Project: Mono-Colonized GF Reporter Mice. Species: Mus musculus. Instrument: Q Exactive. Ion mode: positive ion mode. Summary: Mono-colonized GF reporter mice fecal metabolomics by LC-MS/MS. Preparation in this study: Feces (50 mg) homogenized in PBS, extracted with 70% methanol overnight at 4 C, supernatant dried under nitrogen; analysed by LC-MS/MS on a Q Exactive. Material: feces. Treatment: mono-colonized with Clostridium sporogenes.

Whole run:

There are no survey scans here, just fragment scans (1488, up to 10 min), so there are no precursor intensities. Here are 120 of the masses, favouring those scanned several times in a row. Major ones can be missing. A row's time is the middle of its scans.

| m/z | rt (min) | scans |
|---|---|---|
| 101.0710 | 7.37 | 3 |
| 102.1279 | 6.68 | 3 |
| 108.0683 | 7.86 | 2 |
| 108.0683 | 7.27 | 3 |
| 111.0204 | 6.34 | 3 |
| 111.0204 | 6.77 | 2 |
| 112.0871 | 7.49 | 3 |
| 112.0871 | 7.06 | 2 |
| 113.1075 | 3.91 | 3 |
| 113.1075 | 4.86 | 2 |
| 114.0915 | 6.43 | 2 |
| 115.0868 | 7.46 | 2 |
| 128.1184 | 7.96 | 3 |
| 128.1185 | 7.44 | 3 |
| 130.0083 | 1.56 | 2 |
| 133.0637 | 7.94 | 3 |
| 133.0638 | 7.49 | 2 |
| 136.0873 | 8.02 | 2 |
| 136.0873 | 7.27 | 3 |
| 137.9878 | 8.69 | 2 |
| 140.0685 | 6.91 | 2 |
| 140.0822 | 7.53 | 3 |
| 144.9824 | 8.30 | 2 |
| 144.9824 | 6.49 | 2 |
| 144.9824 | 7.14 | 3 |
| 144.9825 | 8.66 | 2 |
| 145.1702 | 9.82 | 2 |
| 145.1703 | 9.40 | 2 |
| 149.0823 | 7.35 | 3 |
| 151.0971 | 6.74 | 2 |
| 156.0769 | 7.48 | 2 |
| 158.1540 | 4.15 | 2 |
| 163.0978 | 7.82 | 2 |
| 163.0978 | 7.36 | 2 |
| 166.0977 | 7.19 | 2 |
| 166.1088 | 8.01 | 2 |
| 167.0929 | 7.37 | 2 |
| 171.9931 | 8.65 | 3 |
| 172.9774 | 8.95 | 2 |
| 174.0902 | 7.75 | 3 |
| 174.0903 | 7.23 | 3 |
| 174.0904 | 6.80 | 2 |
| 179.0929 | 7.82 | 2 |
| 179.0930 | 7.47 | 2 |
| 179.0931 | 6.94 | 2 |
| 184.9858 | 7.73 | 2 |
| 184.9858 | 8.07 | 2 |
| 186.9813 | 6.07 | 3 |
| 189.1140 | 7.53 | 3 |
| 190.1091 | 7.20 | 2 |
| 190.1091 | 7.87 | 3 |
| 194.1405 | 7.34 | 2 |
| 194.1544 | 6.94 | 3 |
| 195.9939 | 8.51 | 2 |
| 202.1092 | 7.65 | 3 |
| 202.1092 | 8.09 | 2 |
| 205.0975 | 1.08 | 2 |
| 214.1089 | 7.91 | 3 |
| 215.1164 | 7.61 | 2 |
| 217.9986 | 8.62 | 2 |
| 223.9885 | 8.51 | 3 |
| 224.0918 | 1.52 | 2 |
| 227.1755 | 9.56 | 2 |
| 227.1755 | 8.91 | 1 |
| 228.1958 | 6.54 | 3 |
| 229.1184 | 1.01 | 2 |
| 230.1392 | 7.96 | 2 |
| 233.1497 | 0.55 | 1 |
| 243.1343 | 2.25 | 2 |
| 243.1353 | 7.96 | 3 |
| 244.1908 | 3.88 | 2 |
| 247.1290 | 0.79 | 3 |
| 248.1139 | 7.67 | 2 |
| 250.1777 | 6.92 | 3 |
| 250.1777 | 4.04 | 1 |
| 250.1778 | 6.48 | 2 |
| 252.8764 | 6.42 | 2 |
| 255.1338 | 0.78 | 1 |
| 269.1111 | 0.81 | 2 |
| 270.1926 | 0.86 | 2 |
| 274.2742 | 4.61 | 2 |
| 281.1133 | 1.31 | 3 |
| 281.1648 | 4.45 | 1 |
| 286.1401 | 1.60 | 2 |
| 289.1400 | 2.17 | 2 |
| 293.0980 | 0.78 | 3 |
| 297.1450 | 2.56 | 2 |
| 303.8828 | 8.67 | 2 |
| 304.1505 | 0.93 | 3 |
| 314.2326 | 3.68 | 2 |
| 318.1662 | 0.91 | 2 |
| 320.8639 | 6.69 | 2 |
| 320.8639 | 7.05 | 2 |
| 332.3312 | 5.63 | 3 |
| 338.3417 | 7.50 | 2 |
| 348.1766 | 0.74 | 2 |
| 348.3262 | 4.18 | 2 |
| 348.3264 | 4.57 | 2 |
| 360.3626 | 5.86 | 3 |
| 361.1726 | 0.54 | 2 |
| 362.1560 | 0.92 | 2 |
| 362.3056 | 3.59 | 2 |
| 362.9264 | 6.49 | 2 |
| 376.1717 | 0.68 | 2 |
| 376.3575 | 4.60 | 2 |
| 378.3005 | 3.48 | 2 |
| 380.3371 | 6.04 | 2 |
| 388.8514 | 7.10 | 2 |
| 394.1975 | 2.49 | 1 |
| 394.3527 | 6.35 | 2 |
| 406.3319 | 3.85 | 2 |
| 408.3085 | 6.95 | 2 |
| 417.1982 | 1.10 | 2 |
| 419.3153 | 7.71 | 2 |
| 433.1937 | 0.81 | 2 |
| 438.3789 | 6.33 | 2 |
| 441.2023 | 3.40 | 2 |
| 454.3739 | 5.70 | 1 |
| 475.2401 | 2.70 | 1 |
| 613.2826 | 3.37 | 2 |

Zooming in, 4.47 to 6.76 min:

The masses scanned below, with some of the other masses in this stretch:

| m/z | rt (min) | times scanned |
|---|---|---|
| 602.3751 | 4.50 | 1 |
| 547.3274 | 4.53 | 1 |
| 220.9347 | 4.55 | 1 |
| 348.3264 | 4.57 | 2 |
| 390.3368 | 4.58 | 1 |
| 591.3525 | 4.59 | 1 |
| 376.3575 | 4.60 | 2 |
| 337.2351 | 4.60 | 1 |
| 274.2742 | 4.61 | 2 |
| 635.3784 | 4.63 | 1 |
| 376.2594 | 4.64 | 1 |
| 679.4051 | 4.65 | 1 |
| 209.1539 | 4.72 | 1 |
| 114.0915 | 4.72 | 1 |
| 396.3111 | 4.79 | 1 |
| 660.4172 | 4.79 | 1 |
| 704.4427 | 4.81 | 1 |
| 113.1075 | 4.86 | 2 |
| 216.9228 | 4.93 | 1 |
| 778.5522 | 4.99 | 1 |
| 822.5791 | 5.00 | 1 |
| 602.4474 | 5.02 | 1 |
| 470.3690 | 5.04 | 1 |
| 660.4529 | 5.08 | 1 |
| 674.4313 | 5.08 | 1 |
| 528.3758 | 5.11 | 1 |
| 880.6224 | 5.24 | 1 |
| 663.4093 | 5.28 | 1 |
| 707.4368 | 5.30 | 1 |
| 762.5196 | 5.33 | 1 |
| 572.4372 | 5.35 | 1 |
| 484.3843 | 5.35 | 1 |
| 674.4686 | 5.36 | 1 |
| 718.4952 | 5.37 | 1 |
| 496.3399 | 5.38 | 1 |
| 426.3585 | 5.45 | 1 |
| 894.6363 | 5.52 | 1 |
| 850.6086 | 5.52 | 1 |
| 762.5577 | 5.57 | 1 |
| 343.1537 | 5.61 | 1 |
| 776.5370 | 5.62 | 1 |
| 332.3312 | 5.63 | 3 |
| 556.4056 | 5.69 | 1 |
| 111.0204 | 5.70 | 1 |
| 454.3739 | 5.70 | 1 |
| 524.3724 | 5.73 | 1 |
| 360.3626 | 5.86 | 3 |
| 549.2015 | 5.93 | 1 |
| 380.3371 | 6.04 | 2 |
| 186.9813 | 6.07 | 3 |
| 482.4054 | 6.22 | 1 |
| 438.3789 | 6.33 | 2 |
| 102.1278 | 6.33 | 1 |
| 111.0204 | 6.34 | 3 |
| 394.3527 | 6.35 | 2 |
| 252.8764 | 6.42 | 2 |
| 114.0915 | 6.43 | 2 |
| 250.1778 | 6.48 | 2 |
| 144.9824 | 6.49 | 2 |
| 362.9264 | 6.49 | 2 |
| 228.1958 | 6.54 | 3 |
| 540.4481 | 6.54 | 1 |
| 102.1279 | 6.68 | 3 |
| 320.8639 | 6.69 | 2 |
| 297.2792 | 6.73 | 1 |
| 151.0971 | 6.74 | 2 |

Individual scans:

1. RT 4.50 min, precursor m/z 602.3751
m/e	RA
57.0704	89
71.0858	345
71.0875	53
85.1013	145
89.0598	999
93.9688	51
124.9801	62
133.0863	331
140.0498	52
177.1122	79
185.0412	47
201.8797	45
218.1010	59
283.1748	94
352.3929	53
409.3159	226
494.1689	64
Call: Best ion formula, uncertain: C27H56NO13+. Confidence 0.61.
Peak assignments: m/z 57.0704 C4H9+; m/z 71.0858 C5H11+; m/z 85.1013 C6H13+; m/z 89.0598 C4H9O2+; m/z 133.0863 C6H13O3+; m/z 140.0498 C10H6N+; m/z 177.1122 C8H17O4+; m/z 283.1748 C12H27O7+; m/z 409.3159 C21H45O7+

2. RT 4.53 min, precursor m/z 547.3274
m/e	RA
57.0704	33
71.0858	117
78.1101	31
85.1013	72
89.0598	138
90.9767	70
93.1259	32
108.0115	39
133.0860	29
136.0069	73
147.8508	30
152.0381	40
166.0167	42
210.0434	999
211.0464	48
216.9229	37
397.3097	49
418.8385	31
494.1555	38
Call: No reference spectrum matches. No formula scored well. Small ions: 89.0598 C4H9O2+, 85.1013 C6H13+, 71.0858 C5H11+.

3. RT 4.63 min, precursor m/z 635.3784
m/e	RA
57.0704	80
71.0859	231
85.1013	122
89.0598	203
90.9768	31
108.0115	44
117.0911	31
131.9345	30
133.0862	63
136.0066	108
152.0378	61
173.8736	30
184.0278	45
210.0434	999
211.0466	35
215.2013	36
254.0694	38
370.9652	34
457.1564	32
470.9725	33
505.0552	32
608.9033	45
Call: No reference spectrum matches. No formula scored well. Small ions: 133.0862 C6H13O3+, 89.0598 C4H9O2+, 85.1013 C6H13+, 71.0859 C5H11+, 57.0704 C4H9+.

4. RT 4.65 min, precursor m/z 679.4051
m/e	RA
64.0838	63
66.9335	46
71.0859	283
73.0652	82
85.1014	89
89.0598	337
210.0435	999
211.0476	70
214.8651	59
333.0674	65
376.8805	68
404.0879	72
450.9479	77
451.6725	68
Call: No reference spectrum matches. No formula scored well. Small ions: 89.0598 C4H9O2+, 85.1014 C6H13+, 73.0652 C4H9O+, 71.0859 C5H11+.

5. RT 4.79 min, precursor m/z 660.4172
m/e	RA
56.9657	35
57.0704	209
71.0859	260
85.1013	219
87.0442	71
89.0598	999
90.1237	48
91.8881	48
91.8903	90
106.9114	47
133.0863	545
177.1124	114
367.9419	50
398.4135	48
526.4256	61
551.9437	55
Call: Best ion formula, uncertain: C30H62NO14+. This spectrum alone may not be enough to confirm it. Confidence 0.75.
Peak assignments: m/z 57.0704 C4H9+; m/z 71.0859 C5H11+; m/z 85.1013 C6H13+; m/z 87.0442 C4H7O2+; m/z 89.0598 C4H9O2+; m/z 133.0863 C6H13O3+; m/z 177.1124 C8H17O4+

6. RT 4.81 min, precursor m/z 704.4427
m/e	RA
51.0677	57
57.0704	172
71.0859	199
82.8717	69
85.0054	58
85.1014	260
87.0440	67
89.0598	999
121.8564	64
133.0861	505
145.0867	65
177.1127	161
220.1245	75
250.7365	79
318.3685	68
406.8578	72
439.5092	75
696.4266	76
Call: Best ion formula, uncertain: C32H66NO15+. This spectrum alone may not be enough to confirm it. Confidence 0.54.
Peak assignments: m/z 57.0704 C4H9+; m/z 71.0859 C5H11+; m/z 85.1014 C6H13+; m/z 87.0440 C4H7O2+; m/z 89.0598 C4H9O2+; m/z 133.0861 C6H13O3+; m/z 145.0867 C7H13O3+; m/z 177.1127 C8H17O4+

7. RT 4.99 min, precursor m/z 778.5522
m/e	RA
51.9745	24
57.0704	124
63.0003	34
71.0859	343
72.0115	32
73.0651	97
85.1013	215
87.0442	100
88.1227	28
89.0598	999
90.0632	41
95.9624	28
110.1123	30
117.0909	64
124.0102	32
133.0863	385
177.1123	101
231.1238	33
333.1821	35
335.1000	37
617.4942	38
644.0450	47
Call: C37H80NO15+; most likely C37H76O15 as [M+NH4]+. No structure assigned. Confidence 0.84. Class: Organooxygen compounds.
Peak assignments: m/z 57.0704 C4H9+; m/z 71.0859 C5H11+; m/z 73.0651 C4H9O+; m/z 85.1013 C6H13+; m/z 87.0442 C4H7O2+; m/z 89.0598 C4H9O2+; m/z 117.0909 C6H13O2+; m/z 133.0863 C6H13O3+; m/z 177.1123 C8H17O4+

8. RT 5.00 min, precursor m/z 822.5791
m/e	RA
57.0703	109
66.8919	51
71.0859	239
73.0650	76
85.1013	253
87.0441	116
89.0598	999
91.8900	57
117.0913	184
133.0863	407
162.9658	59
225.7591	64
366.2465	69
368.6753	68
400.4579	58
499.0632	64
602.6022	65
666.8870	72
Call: C39H84NO16+; most likely C39H80O16 as [M+NH4]+. No structure assigned. Confidence 0.77.
Candidates for C39H80O16 [M+NH4]+, with the chance of each: CCCCCCCCCOCCOCCOCCOCCOCCOCCOCCOCCOCCOCCOCCOCCOCCOCCOCCO (0.43); other (0.57)
Peak assignments: m/z 57.0703 C4H9+; m/z 71.0859 C5H11+; m/z 73.0650 C4H9O+; m/z 85.1013 C6H13+; m/z 87.0441 C4H7O2+; m/z 89.0598 C4H9O2+; m/z 117.0913 C6H13O2+; m/z 133.0863 C6H13O3+

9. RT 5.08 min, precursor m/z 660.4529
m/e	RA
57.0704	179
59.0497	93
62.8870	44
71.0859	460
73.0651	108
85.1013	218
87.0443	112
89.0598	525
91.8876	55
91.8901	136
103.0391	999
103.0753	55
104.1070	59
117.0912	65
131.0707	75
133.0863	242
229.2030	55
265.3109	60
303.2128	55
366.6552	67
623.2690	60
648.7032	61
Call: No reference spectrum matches. Candidate ion formulas, none certain: C31H66NO13+ 0.43. Small ions: 133.0863 C6H13O3+, 131.0707 C6H11O3+, 117.0912 C6H13O2+, 104.1070 C5H14NO+, 103.0391 C4H7O3+, 89.0598 C4H9O2+, 87.0443 C4H7O2+, 85.1013 C6H13+, 73.0651 C4H9O+, 71.0859 C5H11+, 59.0497 C3H7O+, 57.0704 C4H9+.

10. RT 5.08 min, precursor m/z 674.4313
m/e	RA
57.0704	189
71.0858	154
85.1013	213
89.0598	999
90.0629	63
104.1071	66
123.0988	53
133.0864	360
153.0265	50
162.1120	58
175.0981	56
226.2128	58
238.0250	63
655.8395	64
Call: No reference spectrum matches. No formula scored well. Small ions: 133.0864 C6H13O3+, 104.1071 C5H14NO+, 89.0598 C4H9O2+, 85.1013 C6H13+, 71.0858 C5H11+, 57.0704 C4H9+.

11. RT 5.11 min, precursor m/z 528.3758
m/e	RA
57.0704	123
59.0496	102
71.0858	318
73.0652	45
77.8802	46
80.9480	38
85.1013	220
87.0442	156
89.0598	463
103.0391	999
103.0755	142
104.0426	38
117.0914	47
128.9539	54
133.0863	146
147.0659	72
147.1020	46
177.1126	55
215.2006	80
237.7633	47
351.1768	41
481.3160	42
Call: [M+NH4]+ of C25H50O10; best candidate, uncertain: CCCCCCCCCOCCOCCOCCOCCOCCOCCOCCOCC(=O)O. Confidence 0.68. Class: Carboxylic acids and derivatives.
Candidates for C25H50O10 [M+NH4]+, with the chance of each: CCCCCCCCCOCCOCCOCCOCCOCCOCCOCCOCC(=O)O (0.68); other (0.32)
Peak assignments: m/z 57.0704 C4H9+; m/z 59.0496 C3H7O+; m/z 71.0858 C5H11+; m/z 73.0652 C4H9O+; m/z 85.1013 C6H13+; m/z 87.0442 C4H7O2+; m/z 89.0598 C4H9O2+; m/z 103.0391 C4H7O3+; m/z 103.0755 C5H11O2+; m/z 117.0914 C6H13O2+; m/z 133.0863 C6H13O3+; m/z 147.0659 C6H11O4+; m/z 147.1020 C7H15O3+; m/z 177.1126 C8H17O4+; m/z 215.2006 C13H27O2+

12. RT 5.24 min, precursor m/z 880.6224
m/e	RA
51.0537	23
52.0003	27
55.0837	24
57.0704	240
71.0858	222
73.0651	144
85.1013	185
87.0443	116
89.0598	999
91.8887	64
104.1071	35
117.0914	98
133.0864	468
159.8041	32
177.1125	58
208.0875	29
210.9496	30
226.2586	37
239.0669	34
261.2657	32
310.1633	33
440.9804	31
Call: C42H90NO17+; most likely C42H86O17 as [M+NH4]+. No structure assigned. Confidence 0.77.
Candidates for C42H86O17 [M+NH4]+, with the chance of each: CCCCCCCCCCOCCOCCOCCOCCOCCOCCOCCOCCOCCOCCOCCOCCOCCOCCOCCOCCO (0.47); other (0.53)
Peak assignments: m/z 57.0704 C4H9+; m/z 71.0858 C5H11+; m/z 73.0651 C4H9O+; m/z 85.1013 C6H13+; m/z 87.0443 C4H7O2+; m/z 89.0598 C4H9O2+; m/z 117.0914 C6H13O2+; m/z 133.0864 C6H13O3+; m/z 177.1125 C8H17O4+

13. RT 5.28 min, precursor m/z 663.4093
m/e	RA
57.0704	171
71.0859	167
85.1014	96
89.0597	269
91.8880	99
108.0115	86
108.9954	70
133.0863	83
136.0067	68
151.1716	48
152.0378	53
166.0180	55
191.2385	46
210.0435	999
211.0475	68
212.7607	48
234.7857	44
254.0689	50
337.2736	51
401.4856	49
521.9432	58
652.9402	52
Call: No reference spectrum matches. No formula scored well. Small ions: 133.0863 C6H13O3+, 89.0597 C4H9O2+, 85.1014 C6H13+, 71.0859 C5H11+, 57.0704 C4H9+.

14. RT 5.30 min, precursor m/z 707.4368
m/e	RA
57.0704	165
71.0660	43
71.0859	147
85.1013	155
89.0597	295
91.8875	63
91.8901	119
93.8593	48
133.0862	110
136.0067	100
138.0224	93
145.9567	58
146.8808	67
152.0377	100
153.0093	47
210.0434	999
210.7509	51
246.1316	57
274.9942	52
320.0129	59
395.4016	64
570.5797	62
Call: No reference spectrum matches. No formula scored well. Small ions: 133.0862 C6H13O3+, 89.0597 C4H9O2+, 85.1013 C6H13+, 71.0859 C5H11+, 57.0704 C4H9+.

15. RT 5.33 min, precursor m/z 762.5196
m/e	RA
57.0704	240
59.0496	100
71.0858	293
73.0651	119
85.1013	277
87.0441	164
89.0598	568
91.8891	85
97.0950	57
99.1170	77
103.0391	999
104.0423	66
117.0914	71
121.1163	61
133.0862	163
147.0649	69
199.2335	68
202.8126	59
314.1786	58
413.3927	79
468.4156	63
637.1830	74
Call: Tentatively CCCCCCCCCCOCCOCCOCCOCCOCCOCCOCCOCCOCCOCCOCCOCCOCC(=O)O or a related isomer (C36H72O15, [M+NH4]+). Confidence 0.61. Class: Carboxylic acids and derivatives.
Peak assignments: m/z 57.0704 C4H9+; m/z 59.0496 C3H7O+; m/z 71.0858 C5H11+; m/z 73.0651 C4H9O+; m/z 85.1013 C6H13+; m/z 87.0441 C4H7O2+; m/z 89.0598 C4H9O2+; m/z 99.1170 C7H15+; m/z 103.0391 C4H7O3+; m/z 117.0914 C6H13O2+; m/z 133.0862 C6H13O3+; m/z 147.0649 C6H11O4+

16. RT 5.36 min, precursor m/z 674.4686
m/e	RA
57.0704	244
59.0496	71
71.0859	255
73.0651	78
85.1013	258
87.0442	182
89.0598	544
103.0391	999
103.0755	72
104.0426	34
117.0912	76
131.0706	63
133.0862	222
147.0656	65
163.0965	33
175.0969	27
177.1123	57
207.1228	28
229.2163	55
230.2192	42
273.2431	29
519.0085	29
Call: Tentatively CCCCCCCCCCOCCOCCOCCOCCOCCOCCOCCOCCOCCOCCOCC(=O)O or a related isomer (C32H64O13, [M+NH4]+). Confidence 0.64.
Peak assignments: m/z 57.0704 C4H9+; m/z 59.0496 C3H7O+; m/z 71.0859 C5H11+; m/z 73.0651 C4H9O+; m/z 85.1013 C6H13+; m/z 87.0442 C4H7O2+; m/z 89.0598 C4H9O2+; m/z 103.0391 C4H7O3+; m/z 103.0755 C5H11O2+; m/z 117.0912 C6H13O2+; m/z 131.0706 C6H11O3+; m/z 133.0862 C6H13O3+; m/z 147.0656 C6H11O4+; m/z 177.1123 C8H17O4+; m/z 229.2163 C14H29O2+

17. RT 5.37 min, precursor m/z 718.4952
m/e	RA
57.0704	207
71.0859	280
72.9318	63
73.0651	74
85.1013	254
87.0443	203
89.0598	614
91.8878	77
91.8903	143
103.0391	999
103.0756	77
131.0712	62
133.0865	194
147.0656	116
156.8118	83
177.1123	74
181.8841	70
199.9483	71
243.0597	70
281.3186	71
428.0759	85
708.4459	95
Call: Tentatively CCCCCCCCCCOCCOCCOCCOCCOCCOCCOCCOCCOCCOCCOCCOCC(=O)O or a related isomer (C34H68O14, [M+NH4]+). Confidence 0.69.
Peak assignments: m/z 57.0704 C4H9+; m/z 71.0859 C5H11+; m/z 73.0651 C4H9O+; m/z 85.1013 C6H13+; m/z 87.0443 C4H7O2+; m/z 89.0598 C4H9O2+; m/z 103.0391 C4H7O3+; m/z 103.0756 C5H11O2+; m/z 131.0712 C6H11O3+; m/z 133.0865 C6H13O3+; m/z 147.0656 C6H11O4+; m/z 177.1123 C8H17O4+

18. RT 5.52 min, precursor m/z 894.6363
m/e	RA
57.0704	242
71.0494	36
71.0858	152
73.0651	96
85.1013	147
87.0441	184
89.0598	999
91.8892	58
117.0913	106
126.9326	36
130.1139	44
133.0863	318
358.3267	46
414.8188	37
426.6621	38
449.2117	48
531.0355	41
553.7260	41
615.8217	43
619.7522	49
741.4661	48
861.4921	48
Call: C43H92NO17+; most likely C43H88O17 as [M+NH4]+. No structure assigned. Confidence 0.83. Class: Organooxygen compounds.
Candidates for C43H88O17 [M+NH4]+, with the chance of each: CCCCCCCCCCCOCCOCCOCCOCCOCCOCCOCCOCCOCCOCCOCCOCCOCCOCCOCCOCCO (0.43); other (0.57)
Peak assignments: m/z 57.0704 C4H9+; m/z 71.0858 C5H11+; m/z 73.0651 C4H9O+; m/z 85.1013 C6H13+; m/z 87.0441 C4H7O2+; m/z 89.0598 C4H9O2+; m/z 117.0913 C6H13O2+; m/z 133.0863 C6H13O3+

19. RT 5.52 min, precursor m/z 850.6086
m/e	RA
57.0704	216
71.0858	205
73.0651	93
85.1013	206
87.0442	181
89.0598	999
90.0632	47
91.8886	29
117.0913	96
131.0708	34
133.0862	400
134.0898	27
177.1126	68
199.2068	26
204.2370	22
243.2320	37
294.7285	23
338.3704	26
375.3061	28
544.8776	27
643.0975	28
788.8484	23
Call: Tentatively CCCCCCCCCCCOCCOCCOCCOCCOCCOCCOCCOCCOCCOCCOCCOCCOCCOCCOCCO or a related isomer (C41H84O16, [M+NH4]+). Confidence 0.52. Class: Organooxygen compounds.
Candidates for C41H84O16 [M+NH4]+, with the chance of each: CCCCCCCCCCCOCCOCCOCCOCCOCCOCCOCCOCCOCCOCCOCCOCCOCCOCCOCCO (0.40); other (0.60)
Peak assignments: m/z 57.0704 C4H9+; m/z 71.0858 C5H11+; m/z 73.0651 C4H9O+; m/z 85.1013 C6H13+; m/z 87.0442 C4H7O2+; m/z 89.0598 C4H9O2+; m/z 117.0913 C6H13O2+; m/z 133.0862 C6H13O3+; m/z 177.1126 C8H17O4+

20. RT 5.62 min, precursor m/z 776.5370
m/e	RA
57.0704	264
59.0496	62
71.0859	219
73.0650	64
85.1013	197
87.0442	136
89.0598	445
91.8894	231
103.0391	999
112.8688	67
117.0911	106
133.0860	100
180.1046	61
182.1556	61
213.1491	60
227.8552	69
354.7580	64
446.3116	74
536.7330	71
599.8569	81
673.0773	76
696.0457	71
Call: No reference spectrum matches. No formula scored well. Small ions: 133.0860 C6H13O3+, 117.0911 C6H13O2+, 103.0391 C4H7O3+, 89.0598 C4H9O2+, 87.0442 C4H7O2+, 85.1013 C6H13+, 73.0650 C4H9O+, 71.0859 C5H11+, 59.0496 C3H7O+, 57.0704 C4H9+.

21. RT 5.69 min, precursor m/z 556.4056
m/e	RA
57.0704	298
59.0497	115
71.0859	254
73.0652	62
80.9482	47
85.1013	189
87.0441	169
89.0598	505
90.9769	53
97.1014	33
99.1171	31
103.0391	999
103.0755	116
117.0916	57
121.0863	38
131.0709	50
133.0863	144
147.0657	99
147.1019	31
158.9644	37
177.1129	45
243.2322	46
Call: [M+NH4]+ of C27H54O10; probably CCCCCCCCCCCOCCOCCOCCOCCOCCOCCOCCOCC(=O)O or a near isomer. Confidence 0.74. Class: Carboxylic acids and derivatives.
Peak assignments: m/z 57.0704 C4H9+; m/z 59.0497 C3H7O+; m/z 71.0859 C5H11+; m/z 73.0652 C4H9O+; m/z 85.1013 C6H13+; m/z 87.0441 C4H7O2+; m/z 89.0598 C4H9O2+; m/z 103.0391 C4H7O3+; m/z 103.0755 C5H11O2+; m/z 117.0916 C6H13O2+; m/z 131.0709 C6H11O3+; m/z 133.0863 C6H13O3+; m/z 147.0657 C6H11O4+; m/z 177.1129 C8H17O4+; m/z 243.2322 C15H31O2+

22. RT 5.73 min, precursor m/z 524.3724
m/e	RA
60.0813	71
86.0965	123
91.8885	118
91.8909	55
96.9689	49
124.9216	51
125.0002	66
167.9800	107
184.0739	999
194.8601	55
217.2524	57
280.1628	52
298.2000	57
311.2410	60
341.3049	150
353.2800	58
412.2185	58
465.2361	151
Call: The ion is C26H55NO7P+. A better scan would help confirm this. Confidence 0.96.
Peak assignments: m/z 60.0813 C3H10N+; m/z 86.0965 C5H12N+; m/z 96.9689 H2O4P+; m/z 125.0002 C2H6O4P+; m/z 184.0739 C5H15NO4P+; m/z 341.3049 C21H41O3+

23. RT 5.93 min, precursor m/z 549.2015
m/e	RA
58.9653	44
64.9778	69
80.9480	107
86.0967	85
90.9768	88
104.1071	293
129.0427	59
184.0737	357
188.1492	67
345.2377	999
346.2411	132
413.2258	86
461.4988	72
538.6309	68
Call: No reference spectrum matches. No formula scored well. Small ions: 104.1071 C5H14NO+, 86.0967 C5H12N+.

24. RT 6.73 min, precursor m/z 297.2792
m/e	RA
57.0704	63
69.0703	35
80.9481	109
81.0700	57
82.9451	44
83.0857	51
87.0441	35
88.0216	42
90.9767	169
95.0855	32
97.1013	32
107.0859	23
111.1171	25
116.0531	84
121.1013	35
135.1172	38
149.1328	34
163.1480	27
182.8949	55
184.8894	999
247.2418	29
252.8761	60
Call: The ion is C19H37O2+. A better scan would help confirm this. Much of the strong signal is not assigned to this ion.

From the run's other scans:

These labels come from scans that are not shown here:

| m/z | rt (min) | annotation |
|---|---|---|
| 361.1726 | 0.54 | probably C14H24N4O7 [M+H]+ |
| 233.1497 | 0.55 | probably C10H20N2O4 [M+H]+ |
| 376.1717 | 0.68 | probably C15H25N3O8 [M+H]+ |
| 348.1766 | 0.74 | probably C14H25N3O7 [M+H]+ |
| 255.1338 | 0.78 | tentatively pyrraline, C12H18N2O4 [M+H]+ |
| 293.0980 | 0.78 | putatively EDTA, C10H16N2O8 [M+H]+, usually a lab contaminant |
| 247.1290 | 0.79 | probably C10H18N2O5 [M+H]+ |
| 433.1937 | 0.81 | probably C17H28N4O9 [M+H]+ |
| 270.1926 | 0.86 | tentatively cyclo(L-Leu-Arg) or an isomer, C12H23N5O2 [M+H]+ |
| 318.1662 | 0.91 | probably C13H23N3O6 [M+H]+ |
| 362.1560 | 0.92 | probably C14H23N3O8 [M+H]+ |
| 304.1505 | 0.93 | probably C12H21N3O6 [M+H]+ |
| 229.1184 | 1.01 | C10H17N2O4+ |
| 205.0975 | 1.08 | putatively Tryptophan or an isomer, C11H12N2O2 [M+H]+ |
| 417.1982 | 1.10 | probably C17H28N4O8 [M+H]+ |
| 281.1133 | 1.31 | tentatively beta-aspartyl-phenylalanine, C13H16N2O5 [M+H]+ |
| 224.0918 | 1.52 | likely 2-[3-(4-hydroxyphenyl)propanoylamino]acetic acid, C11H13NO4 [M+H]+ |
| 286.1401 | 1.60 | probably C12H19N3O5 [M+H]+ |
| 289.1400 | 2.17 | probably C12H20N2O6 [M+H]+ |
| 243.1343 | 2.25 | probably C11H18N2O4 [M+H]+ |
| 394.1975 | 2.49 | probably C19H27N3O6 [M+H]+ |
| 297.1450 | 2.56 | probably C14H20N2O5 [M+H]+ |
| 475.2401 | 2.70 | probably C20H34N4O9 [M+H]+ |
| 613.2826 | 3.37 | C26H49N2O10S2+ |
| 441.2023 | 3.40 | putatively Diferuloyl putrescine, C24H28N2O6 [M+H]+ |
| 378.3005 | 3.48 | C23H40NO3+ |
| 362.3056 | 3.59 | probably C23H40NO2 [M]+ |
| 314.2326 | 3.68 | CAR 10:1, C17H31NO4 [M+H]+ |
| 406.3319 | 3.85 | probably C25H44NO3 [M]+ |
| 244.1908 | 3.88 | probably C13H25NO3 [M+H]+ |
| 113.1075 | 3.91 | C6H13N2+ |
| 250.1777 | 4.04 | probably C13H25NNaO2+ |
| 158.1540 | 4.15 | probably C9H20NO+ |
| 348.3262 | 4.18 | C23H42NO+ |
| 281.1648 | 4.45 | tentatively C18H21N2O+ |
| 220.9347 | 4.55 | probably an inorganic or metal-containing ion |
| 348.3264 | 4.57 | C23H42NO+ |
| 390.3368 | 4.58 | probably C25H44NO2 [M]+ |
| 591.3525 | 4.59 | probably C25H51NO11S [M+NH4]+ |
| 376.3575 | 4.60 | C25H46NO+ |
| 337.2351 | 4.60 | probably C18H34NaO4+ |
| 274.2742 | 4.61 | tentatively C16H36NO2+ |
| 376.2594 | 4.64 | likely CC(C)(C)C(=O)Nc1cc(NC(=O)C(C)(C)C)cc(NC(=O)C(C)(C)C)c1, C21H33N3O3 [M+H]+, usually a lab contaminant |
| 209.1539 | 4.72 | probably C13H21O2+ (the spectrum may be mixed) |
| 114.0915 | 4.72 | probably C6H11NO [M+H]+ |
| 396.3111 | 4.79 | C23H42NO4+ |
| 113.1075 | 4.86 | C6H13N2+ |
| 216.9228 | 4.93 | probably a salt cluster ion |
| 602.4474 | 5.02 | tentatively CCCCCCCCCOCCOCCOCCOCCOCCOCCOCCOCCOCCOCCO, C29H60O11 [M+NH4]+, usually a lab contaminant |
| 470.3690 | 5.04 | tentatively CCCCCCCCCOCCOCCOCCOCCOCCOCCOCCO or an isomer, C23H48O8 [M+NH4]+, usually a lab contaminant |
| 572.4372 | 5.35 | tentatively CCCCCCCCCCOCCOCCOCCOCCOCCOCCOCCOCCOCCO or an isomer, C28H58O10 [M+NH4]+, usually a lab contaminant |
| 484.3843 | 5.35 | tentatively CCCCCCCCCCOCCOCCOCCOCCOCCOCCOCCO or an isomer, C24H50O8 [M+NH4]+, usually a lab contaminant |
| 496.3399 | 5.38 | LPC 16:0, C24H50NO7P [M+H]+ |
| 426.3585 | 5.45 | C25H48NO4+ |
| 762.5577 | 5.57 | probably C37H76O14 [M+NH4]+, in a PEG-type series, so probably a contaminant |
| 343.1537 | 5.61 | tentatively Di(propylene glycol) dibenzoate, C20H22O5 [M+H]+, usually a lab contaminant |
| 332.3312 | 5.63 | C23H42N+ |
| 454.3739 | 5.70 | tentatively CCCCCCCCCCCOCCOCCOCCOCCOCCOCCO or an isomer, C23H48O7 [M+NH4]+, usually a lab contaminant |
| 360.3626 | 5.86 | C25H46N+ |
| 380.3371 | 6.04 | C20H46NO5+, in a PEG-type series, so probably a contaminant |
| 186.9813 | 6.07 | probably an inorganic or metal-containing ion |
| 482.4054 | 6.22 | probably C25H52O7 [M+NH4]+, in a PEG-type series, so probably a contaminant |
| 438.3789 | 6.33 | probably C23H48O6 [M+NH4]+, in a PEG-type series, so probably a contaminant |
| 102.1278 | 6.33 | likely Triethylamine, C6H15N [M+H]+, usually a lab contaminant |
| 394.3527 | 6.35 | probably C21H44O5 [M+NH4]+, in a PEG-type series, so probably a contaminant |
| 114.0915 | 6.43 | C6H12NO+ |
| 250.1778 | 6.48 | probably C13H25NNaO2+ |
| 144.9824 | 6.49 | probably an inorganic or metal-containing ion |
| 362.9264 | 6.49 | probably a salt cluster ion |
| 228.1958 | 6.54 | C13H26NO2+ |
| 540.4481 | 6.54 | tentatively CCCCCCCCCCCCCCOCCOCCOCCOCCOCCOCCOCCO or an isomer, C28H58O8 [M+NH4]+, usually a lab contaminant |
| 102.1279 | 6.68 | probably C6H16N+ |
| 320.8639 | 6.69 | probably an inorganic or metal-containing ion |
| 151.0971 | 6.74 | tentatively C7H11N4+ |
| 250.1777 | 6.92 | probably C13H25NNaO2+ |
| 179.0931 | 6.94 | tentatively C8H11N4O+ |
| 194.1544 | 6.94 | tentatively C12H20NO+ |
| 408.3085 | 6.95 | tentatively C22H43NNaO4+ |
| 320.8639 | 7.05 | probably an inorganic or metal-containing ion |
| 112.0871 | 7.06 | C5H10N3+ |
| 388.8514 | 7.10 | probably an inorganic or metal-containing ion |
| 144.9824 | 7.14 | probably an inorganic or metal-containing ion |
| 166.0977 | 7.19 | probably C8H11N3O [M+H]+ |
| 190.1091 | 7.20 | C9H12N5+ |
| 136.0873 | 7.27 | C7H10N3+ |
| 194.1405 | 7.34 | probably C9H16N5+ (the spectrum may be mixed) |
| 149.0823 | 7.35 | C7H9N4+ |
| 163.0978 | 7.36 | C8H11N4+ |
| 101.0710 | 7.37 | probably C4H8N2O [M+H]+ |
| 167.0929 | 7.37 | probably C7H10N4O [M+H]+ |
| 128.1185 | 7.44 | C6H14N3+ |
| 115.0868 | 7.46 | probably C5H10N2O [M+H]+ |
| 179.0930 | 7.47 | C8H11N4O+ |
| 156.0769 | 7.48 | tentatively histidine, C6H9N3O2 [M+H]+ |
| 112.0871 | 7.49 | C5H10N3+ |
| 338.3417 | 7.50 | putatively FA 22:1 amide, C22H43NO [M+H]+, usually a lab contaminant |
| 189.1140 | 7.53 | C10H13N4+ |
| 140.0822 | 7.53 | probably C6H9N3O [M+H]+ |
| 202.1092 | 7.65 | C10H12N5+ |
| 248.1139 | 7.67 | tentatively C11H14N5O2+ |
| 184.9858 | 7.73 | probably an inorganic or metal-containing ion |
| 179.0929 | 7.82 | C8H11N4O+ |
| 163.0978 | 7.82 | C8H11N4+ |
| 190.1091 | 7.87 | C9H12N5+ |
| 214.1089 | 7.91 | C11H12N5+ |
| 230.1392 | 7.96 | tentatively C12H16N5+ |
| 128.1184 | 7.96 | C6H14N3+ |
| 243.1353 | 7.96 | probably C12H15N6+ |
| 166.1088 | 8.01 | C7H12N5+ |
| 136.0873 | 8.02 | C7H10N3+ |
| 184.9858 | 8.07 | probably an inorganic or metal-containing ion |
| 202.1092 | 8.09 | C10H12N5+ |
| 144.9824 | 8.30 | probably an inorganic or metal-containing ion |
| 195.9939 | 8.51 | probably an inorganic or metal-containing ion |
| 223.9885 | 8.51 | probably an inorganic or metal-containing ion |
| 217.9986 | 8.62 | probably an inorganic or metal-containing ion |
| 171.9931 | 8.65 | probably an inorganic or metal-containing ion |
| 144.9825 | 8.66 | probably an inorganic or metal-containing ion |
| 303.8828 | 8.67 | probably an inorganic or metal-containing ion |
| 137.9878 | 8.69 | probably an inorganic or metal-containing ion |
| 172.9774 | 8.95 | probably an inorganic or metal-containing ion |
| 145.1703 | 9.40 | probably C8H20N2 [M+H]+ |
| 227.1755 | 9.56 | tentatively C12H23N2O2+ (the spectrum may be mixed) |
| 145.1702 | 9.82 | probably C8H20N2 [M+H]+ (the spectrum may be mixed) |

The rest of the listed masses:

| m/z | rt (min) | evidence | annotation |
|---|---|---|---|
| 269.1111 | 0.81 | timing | probably [M+Na]+ of the molecule that gives 247.1290 (C10H18N2O5) |
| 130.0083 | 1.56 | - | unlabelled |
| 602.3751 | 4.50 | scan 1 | tentatively C27H56NO13+ |
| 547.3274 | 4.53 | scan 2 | unlabelled |
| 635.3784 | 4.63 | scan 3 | unlabelled |
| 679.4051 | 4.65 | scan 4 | unlabelled |
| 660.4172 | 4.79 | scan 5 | tentatively C30H62NO14+ |
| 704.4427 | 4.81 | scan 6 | tentatively C32H66NO15+ |
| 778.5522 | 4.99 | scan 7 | probably C37H76O15 [M+NH4]+, in a PEG-type series, so probably a contaminant |
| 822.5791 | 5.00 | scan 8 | probably C39H80O16 [M+NH4]+, in a PEG-type series, so probably a contaminant |
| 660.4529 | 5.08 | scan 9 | unlabelled |
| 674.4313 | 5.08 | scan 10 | unlabelled |
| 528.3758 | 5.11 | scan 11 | tentatively CCCCCCCCCOCCOCCOCCOCCOCCOCCOCCOCC(=O)O, C25H50O10 [M+NH4]+, usually a lab contaminant |
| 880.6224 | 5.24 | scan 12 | probably C42H86O17 [M+NH4]+, in a PEG-type series, so probably a contaminant |
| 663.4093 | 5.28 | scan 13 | unlabelled |
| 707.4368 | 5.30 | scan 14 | unlabelled |
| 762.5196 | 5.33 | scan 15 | tentatively CCCCCCCCCCOCCOCCOCCOCCOCCOCCOCCOCCOCCOCCOCCOCCOCC(=O)O or an isomer, C36H72O15 [M+NH4]+, usually a lab contaminant |
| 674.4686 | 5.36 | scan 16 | tentatively CCCCCCCCCCOCCOCCOCCOCCOCCOCCOCCOCCOCCOCCOCC(=O)O or an isomer, C32H64O13 [M+NH4]+, usually a lab contaminant |
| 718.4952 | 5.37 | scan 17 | tentatively CCCCCCCCCCOCCOCCOCCOCCOCCOCCOCCOCCOCCOCCOCCOCC(=O)O or an isomer, C34H68O14 [M+NH4]+, usually a lab contaminant |
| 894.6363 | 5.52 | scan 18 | probably C43H88O17 [M+NH4]+, in a PEG-type series, so probably a contaminant |
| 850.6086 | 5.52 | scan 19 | tentatively CCCCCCCCCCCOCCOCCOCCOCCOCCOCCOCCOCCOCCOCCOCCOCCOCCOCCOCCO or an isomer, C41H84O16 [M+NH4]+, usually a lab contaminant |
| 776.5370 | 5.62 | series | probably a PEG-type polymer or detergent, one of a series with steps of C2H4O |
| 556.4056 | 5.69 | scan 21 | likely CCCCCCCCCCCOCCOCCOCCOCCOCCOCCOCCOCC(=O)O or an isomer, C27H54O10 [M+NH4]+, usually a lab contaminant |
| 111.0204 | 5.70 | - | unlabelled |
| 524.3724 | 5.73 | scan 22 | probably C26H55NO7P+ |
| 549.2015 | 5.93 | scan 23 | unlabelled |
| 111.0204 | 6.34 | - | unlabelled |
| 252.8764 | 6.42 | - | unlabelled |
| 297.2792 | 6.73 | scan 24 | probably C19H37O2+ (the spectrum may be mixed) |
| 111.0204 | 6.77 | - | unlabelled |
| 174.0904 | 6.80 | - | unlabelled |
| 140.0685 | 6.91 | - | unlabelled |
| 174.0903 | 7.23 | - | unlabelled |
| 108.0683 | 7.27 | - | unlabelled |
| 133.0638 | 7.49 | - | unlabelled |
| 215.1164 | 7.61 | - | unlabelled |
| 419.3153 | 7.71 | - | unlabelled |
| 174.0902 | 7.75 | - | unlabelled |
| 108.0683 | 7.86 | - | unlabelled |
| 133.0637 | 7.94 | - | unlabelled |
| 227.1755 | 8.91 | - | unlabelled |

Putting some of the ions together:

- At 0.79 min, 2 masses probably come from one molecule, C10H18N2O5: 247.1290 [M+H]+ and 269.1111 [M+Na]+.